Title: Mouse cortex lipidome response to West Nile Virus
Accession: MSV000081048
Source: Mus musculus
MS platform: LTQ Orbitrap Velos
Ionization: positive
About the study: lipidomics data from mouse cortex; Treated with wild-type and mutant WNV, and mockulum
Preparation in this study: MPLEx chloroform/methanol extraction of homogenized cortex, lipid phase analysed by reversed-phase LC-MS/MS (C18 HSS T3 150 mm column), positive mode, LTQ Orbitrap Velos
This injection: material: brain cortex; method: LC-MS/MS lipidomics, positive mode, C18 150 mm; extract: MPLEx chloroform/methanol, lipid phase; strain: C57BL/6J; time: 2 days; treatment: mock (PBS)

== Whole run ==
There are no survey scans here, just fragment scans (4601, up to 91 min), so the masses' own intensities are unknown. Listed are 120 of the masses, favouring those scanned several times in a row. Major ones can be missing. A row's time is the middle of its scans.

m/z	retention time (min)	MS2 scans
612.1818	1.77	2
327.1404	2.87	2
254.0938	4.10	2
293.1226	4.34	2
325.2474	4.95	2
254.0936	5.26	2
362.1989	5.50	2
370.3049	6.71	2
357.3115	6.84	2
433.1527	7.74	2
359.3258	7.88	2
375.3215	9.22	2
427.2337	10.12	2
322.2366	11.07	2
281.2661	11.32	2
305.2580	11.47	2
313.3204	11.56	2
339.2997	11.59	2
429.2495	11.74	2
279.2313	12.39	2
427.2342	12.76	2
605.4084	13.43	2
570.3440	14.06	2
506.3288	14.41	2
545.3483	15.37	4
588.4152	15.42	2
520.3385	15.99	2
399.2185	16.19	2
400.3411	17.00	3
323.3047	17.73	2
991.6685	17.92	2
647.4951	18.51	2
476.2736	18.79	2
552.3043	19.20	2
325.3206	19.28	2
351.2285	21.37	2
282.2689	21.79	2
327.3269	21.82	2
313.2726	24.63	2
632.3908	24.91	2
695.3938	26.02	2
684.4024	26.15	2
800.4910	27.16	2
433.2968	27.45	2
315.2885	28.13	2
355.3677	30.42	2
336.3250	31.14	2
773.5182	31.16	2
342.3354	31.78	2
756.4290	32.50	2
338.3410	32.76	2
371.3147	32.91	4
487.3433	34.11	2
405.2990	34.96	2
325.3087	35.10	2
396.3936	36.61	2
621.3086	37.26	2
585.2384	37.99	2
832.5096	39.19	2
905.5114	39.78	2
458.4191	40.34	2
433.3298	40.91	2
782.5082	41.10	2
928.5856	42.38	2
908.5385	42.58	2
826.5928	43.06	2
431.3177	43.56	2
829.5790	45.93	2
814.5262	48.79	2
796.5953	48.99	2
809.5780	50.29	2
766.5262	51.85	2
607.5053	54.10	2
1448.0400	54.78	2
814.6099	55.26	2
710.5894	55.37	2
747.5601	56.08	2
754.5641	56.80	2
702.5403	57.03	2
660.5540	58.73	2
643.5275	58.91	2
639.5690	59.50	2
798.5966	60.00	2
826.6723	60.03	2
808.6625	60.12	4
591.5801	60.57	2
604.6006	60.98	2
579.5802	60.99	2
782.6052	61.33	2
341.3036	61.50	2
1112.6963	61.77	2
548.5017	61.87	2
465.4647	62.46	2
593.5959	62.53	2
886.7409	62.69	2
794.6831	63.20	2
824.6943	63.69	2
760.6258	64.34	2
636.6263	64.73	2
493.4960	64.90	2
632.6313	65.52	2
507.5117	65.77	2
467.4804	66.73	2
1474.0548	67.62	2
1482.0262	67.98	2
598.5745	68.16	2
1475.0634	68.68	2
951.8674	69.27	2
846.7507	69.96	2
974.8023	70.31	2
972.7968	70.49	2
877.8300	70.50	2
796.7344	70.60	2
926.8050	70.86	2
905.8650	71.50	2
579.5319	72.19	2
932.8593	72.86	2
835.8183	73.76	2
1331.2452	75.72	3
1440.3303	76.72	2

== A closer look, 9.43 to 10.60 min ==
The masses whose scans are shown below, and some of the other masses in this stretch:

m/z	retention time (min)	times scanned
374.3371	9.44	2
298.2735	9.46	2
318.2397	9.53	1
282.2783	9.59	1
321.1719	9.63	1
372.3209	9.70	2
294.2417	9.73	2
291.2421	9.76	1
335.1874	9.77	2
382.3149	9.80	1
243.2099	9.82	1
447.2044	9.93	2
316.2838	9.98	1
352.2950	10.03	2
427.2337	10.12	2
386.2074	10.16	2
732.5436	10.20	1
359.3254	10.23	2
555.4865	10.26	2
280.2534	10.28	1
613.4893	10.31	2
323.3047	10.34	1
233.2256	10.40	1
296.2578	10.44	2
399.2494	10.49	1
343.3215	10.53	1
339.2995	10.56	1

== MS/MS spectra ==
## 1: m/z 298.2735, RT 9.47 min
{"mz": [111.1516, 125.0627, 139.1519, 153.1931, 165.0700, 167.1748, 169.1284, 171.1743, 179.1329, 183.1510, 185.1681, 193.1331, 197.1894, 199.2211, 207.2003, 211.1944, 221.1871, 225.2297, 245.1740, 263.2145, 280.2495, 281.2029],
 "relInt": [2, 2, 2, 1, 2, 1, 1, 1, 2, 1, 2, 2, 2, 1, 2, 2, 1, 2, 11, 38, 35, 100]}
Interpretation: Tentative composition C18H36NO2+. This scan alone may not settle the call. Much of the strong signal is not assigned to this ion.

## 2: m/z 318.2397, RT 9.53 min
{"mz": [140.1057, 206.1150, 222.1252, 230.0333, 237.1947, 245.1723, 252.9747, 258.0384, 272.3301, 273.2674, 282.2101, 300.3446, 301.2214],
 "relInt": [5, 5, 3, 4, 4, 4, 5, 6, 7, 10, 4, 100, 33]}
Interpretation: Ion formula C18H33NNaO2+; adduct and structure open. Another ion of the same compound would help confirm this.

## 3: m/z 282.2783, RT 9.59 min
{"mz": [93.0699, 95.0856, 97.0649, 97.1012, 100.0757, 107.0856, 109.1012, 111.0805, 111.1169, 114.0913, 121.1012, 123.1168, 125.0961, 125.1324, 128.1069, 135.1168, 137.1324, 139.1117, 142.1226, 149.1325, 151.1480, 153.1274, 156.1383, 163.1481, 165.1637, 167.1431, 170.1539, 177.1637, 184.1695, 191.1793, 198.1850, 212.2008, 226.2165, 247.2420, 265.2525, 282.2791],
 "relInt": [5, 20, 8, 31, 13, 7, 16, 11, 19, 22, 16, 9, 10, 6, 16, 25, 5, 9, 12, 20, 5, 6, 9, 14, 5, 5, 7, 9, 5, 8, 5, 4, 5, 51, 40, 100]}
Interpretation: A weak lead: FA 18:1 amide, C18H35NO, [M+H]+.
Peak formulas, by exact mass: m/z 93.0699 C7H9+; m/z 95.0856 C7H11+; m/z 97.0649 C6H9O+; m/z 97.1012 C7H13+; m/z 100.0757 C5H10NO+; m/z 107.0856 C8H11+; m/z 109.1012 C8H13+; m/z 111.0805 C7H11O+; m/z 111.1169 C8H15+; m/z 114.0913 C6H12NO+; m/z 121.1012 C9H13+; m/z 123.1168 C9H15+; m/z 125.0961 C8H13O+; m/z 125.1324 C9H17+; m/z 128.1069 C7H14NO+; m/z 135.1168 C10H15+; m/z 137.1324 C10H17+; m/z 139.1117 C9H15O+; m/z 142.1226 C8H16NO+; m/z 149.1325 C11H17+; m/z 151.1480 C11H19+; m/z 153.1274 C10H17O+; m/z 156.1383 C9H18NO+; m/z 165.1637 C12H21+; m/z 167.1431 C11H19O+; m/z 170.1539 C10H20NO+; m/z 184.1695 C11H22NO+ (loss of C7H14); m/z 198.1850 C12H24NO+ (loss of C6H12); m/z 212.2008 C13H26NO+ (loss of C5H10); m/z 226.2165 C14H28NO+ (loss of C4H8); m/z 247.2420 C18H31+ (loss of H2O + NH3); m/z 265.2525 C18H33O+ (loss of NH3); m/z 282.2791 C18H36NO+ (precursor)

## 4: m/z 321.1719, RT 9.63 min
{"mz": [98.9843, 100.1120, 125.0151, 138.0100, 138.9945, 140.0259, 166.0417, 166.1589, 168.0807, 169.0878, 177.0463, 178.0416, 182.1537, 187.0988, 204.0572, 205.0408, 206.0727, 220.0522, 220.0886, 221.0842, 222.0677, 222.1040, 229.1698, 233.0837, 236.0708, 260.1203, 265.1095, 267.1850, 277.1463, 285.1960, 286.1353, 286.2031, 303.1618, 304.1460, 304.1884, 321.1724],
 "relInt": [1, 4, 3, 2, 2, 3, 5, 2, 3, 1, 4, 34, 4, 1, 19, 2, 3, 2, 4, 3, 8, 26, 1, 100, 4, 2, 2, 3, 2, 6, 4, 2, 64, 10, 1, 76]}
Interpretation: Likely formula C18H25ClN2O ([M+H]+, ion C18H26ClN2O+).
Peak formulas, by exact mass: m/z 166.0417 C9H9ClN+; m/z 178.0416 C10H9ClN+; m/z 204.0572 C12H11ClN+; m/z 222.0677 C12H13ClNO+ (loss of C6H13N); m/z 222.1040 C13H17ClN+ (loss of C5H9NO); m/z 233.0837 C13H14ClN2+ (loss of C5H12O); m/z 285.1960 C18H25N2O+ (loss of HCl); m/z 286.1353 C18H21ClN+ (loss of H2O + NH3); m/z 303.1618 C18H24ClN2+ (loss of H2O); m/z 304.1460 C18H23ClNO+ (loss of NH3); m/z 321.1724 C18H26ClN2O+ (precursor)

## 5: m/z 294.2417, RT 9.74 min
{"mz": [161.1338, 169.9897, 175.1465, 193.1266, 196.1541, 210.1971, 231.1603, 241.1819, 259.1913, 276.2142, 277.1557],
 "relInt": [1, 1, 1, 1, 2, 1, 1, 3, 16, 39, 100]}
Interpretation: Ion formula C18H32NO2+; adduct and structure open. This scan alone may not settle the call. Much of the strong signal is not assigned to this ion.

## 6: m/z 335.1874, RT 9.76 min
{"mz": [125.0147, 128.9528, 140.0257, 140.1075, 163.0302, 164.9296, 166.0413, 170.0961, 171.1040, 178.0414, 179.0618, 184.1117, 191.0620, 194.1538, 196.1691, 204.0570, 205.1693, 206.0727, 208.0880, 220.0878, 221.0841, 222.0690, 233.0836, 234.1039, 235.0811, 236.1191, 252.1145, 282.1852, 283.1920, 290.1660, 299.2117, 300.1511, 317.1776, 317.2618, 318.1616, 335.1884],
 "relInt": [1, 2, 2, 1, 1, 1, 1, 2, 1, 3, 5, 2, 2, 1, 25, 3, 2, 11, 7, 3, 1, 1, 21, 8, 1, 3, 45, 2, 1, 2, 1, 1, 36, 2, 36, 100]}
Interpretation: Likely formula C19H27ClN2O ([M+H]+, ion C19H28ClN2O+).
Peak formulas, by exact mass: m/z 140.0257 C7H7ClN+; m/z 178.0414 C10H9ClN+; m/z 179.0618 C11H12Cl+; m/z 184.1117 C13H14N+; m/z 191.0620 C12H12Cl+; m/z 196.1691 C12H22NO+; m/z 204.0570 C12H11ClN+; m/z 206.0727 C12H13ClN+; m/z 208.0880 C12H15ClN+; m/z 220.0878 C13H15ClN+; m/z 233.0836 C13H14ClN2+; m/z 234.1039 C14H17ClN+; m/z 236.1191 C14H19ClN+ (loss of C5H9NO); m/z 252.1145 C14H19ClNO+ (loss of C5H9N); m/z 317.1776 C19H26ClN2+ (loss of H2O); m/z 318.1616 C19H25ClNO+ (loss of NH3); m/z 335.1884 C19H28ClN2O+ (precursor)

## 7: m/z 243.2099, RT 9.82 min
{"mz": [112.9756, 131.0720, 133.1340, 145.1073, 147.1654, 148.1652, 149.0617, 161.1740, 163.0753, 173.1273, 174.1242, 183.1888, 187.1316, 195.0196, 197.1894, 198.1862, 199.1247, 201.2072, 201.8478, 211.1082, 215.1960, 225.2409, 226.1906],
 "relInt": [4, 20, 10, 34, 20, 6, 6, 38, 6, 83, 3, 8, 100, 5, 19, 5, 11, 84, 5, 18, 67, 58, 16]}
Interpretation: Tentative composition C18H27+. Another ion of the same compound would help confirm this. Much of the strong signal is not assigned to this ion.

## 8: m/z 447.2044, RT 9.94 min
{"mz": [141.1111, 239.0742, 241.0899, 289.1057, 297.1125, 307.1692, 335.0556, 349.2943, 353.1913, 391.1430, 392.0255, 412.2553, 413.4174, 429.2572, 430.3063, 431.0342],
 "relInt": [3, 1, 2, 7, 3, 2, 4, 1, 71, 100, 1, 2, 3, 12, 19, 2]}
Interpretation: Precursor loses C4H8 to 391.1430. Tentative formulas, best first: C22H31N4O4S+ 0.19.

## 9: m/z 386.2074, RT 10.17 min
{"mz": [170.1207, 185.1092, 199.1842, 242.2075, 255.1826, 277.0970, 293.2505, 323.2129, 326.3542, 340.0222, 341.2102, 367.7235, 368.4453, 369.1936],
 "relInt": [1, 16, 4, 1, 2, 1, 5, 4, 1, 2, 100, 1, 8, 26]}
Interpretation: Tentative formulas, best first: C19H33NO5P+ 0.44.

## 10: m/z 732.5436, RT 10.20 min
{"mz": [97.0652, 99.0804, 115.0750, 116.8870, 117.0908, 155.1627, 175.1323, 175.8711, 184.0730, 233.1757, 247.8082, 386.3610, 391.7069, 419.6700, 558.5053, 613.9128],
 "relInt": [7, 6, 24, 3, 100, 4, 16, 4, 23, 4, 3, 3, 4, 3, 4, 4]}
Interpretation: [M+NH4]+ of C36H74O13, probably PPG (12), CC(O)COC(C)COC(C)COC(C)COC(C)COC(C)COC(C)COC(C)COC(C)COC(C)COC(C)COC(C)CO. Class: Organooxygen compounds.
Structure candidates for C36H74O13 [M+NH4]+, most likely first: 0.85 PPG (12), CC(O)COC(C)COC(C)COC(C)COC(C)COC(C)COC(C)COC(C)COC(C)COC(C)COC(C)COC(C)CO; 0.15 not listed
Peak formulas, by exact mass: m/z 97.0652 C6H9O+; m/z 99.0804 C6H11O+; m/z 115.0750 C6H11O2+; m/z 117.0908 C6H13O2+; m/z 175.1323 C9H19O3+

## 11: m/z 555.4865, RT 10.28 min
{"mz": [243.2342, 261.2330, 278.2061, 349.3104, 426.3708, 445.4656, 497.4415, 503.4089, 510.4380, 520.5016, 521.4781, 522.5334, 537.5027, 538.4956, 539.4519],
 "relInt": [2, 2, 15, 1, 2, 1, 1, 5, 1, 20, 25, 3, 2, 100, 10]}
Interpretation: Tentative composition C36H63N2O2+. This scan alone may not settle the call. Much of the strong signal is not assigned to this ion.

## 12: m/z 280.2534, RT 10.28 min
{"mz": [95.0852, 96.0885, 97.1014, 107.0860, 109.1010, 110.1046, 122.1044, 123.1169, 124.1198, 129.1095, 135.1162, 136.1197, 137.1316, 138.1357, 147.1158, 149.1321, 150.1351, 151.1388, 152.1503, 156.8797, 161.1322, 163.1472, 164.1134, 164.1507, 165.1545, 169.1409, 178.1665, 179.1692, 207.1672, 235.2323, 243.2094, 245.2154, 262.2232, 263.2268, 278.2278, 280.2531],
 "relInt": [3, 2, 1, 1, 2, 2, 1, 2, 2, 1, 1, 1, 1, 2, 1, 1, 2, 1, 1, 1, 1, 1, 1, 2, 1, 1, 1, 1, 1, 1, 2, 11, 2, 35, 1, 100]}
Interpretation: Precursor loses NH3 to 263.2268.

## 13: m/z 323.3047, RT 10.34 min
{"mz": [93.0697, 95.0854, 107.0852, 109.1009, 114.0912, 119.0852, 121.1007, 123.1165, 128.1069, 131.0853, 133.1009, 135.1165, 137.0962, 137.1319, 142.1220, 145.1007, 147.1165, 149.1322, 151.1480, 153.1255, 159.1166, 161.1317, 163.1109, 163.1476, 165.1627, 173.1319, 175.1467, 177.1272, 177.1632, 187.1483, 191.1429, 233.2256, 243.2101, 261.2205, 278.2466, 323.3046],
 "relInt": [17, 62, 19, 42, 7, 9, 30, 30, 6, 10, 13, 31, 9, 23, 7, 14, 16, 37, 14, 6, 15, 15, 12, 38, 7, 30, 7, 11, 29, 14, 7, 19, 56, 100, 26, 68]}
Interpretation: Tentative composition C20H39N2O+. Another ion of the same compound would help confirm this.
Peak formulas, by exact mass: m/z 93.0697 C7H9+; m/z 95.0854 C7H11+; m/z 107.0852 C8H11+; m/z 109.1009 C8H13+; m/z 114.0912 C6H12NO+; m/z 119.0852 C9H11+; m/z 121.1007 C9H13+; m/z 123.1165 C9H15+; m/z 128.1069 C7H14NO+; m/z 131.0853 C10H11+; m/z 133.1009 C10H13+; m/z 135.1165 C10H15+; m/z 137.0962 C9H13O+; m/z 137.1319 C10H17+; m/z 142.1220 C8H16NO+; m/z 145.1007 C11H13+; m/z 147.1165 C11H15+; m/z 149.1322 C11H17+; m/z 151.1480 C11H19+; m/z 159.1166 C12H15+; m/z 161.1317 C12H17+; m/z 163.1109 C11H15O+; m/z 163.1476 C12H19+; m/z 165.1627 C12H21+; m/z 173.1319 C13H17+; m/z 177.1272 C12H17O+; m/z 177.1632 C13H21+; m/z 233.2256 C17H29+ (loss of C3H10N2O); m/z 278.2466 C18H32NO+ (loss of C2H7N); m/z 323.3046 C20H39N2O+ (precursor)

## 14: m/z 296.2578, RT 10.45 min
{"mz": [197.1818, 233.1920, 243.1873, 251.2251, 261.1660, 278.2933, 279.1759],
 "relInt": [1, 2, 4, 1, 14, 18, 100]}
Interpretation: Ion formula C18H34NO2+; adduct and structure open. This scan alone may not settle the call. Much of the strong signal is not assigned to this ion.

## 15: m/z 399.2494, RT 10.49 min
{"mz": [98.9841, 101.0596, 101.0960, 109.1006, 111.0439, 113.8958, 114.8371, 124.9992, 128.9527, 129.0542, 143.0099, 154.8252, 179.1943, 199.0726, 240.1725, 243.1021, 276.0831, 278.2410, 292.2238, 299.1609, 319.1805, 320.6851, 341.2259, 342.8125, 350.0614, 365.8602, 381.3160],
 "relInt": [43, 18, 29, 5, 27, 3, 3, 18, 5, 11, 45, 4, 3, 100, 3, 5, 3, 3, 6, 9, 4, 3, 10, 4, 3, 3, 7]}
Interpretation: [M+H]+ of C18H39O7P; probably Tri(butoxyethyl)phosphate, CCCCOCCOP(=O)(OCCOCCCC)OCCOCCCC or a near isomer. Class: Organic phosphoric acids and derivatives.
Structure candidates for C18H39O7P [M+H]+, most likely first: 0.43 Tri(butoxyethyl)phosphate, CCCCOCCOP(=O)(OCCOCCCC)OCCOCCCC; 0.57 not listed
Peak formulas, by exact mass: m/z 98.9841 H4O4P+; m/z 101.0596 C5H9O2+; m/z 101.0960 C6H13O+; m/z 109.1006 C8H13+; m/z 111.0439 C6H7O2+; m/z 124.9992 C2H6O4P+; m/z 129.0542 C6H9O3+; m/z 143.0099 C2H8O5P+; m/z 199.0726 C6H16O5P+; m/z 299.1609 C12H28O6P+

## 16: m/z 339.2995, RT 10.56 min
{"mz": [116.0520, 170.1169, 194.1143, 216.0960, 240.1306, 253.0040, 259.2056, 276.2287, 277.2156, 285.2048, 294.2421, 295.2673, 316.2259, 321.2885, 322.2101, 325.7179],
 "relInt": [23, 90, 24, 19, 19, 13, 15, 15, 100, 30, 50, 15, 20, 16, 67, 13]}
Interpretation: Tentative composition C20H39N2O2+. This scan alone may not settle the call.

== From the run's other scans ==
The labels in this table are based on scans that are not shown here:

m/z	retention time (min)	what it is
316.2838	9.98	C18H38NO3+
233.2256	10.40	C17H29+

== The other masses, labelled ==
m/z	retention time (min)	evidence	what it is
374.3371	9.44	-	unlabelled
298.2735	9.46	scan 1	tentatively C18H36NO2+ (the spectrum may be mixed)
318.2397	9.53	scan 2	probably C18H33NNaO2+
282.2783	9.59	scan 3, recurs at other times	tentatively FA 18:1 amide, C18H35NO [M+H]+, usually a lab contaminant (perhaps background, or a peak's tail)
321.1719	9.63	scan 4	probably C18H25ClN2O [M+H]+
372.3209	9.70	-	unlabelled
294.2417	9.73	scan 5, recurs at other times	probably C18H32NO2+ (the spectrum may be mixed) (perhaps background, or a peak's tail)
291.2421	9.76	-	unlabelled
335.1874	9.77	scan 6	probably C19H27ClN2O [M+H]+
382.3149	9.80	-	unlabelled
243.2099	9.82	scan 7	tentatively C18H27+ (the spectrum may be mixed)
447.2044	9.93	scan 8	unlabelled
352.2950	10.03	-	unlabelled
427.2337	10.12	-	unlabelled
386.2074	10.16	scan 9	unlabelled
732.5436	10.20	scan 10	likely PPG (12), C36H74O13 [M+NH4]+, usually a lab contaminant
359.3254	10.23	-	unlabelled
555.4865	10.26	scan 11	tentatively C36H63N2O2+ (the spectrum may be mixed)
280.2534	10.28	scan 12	unlabelled
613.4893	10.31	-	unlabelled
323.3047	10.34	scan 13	tentatively C20H39N2O+
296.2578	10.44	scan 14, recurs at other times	probably C18H34NO2+ (the spectrum may be mixed) (perhaps background, or a peak's tail)
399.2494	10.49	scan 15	likely Tri(butoxyethyl)phosphate or an isomer, C18H39O7P [M+H]+, usually a lab contaminant
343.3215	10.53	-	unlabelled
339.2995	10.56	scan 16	tentatively C20H39N2O2+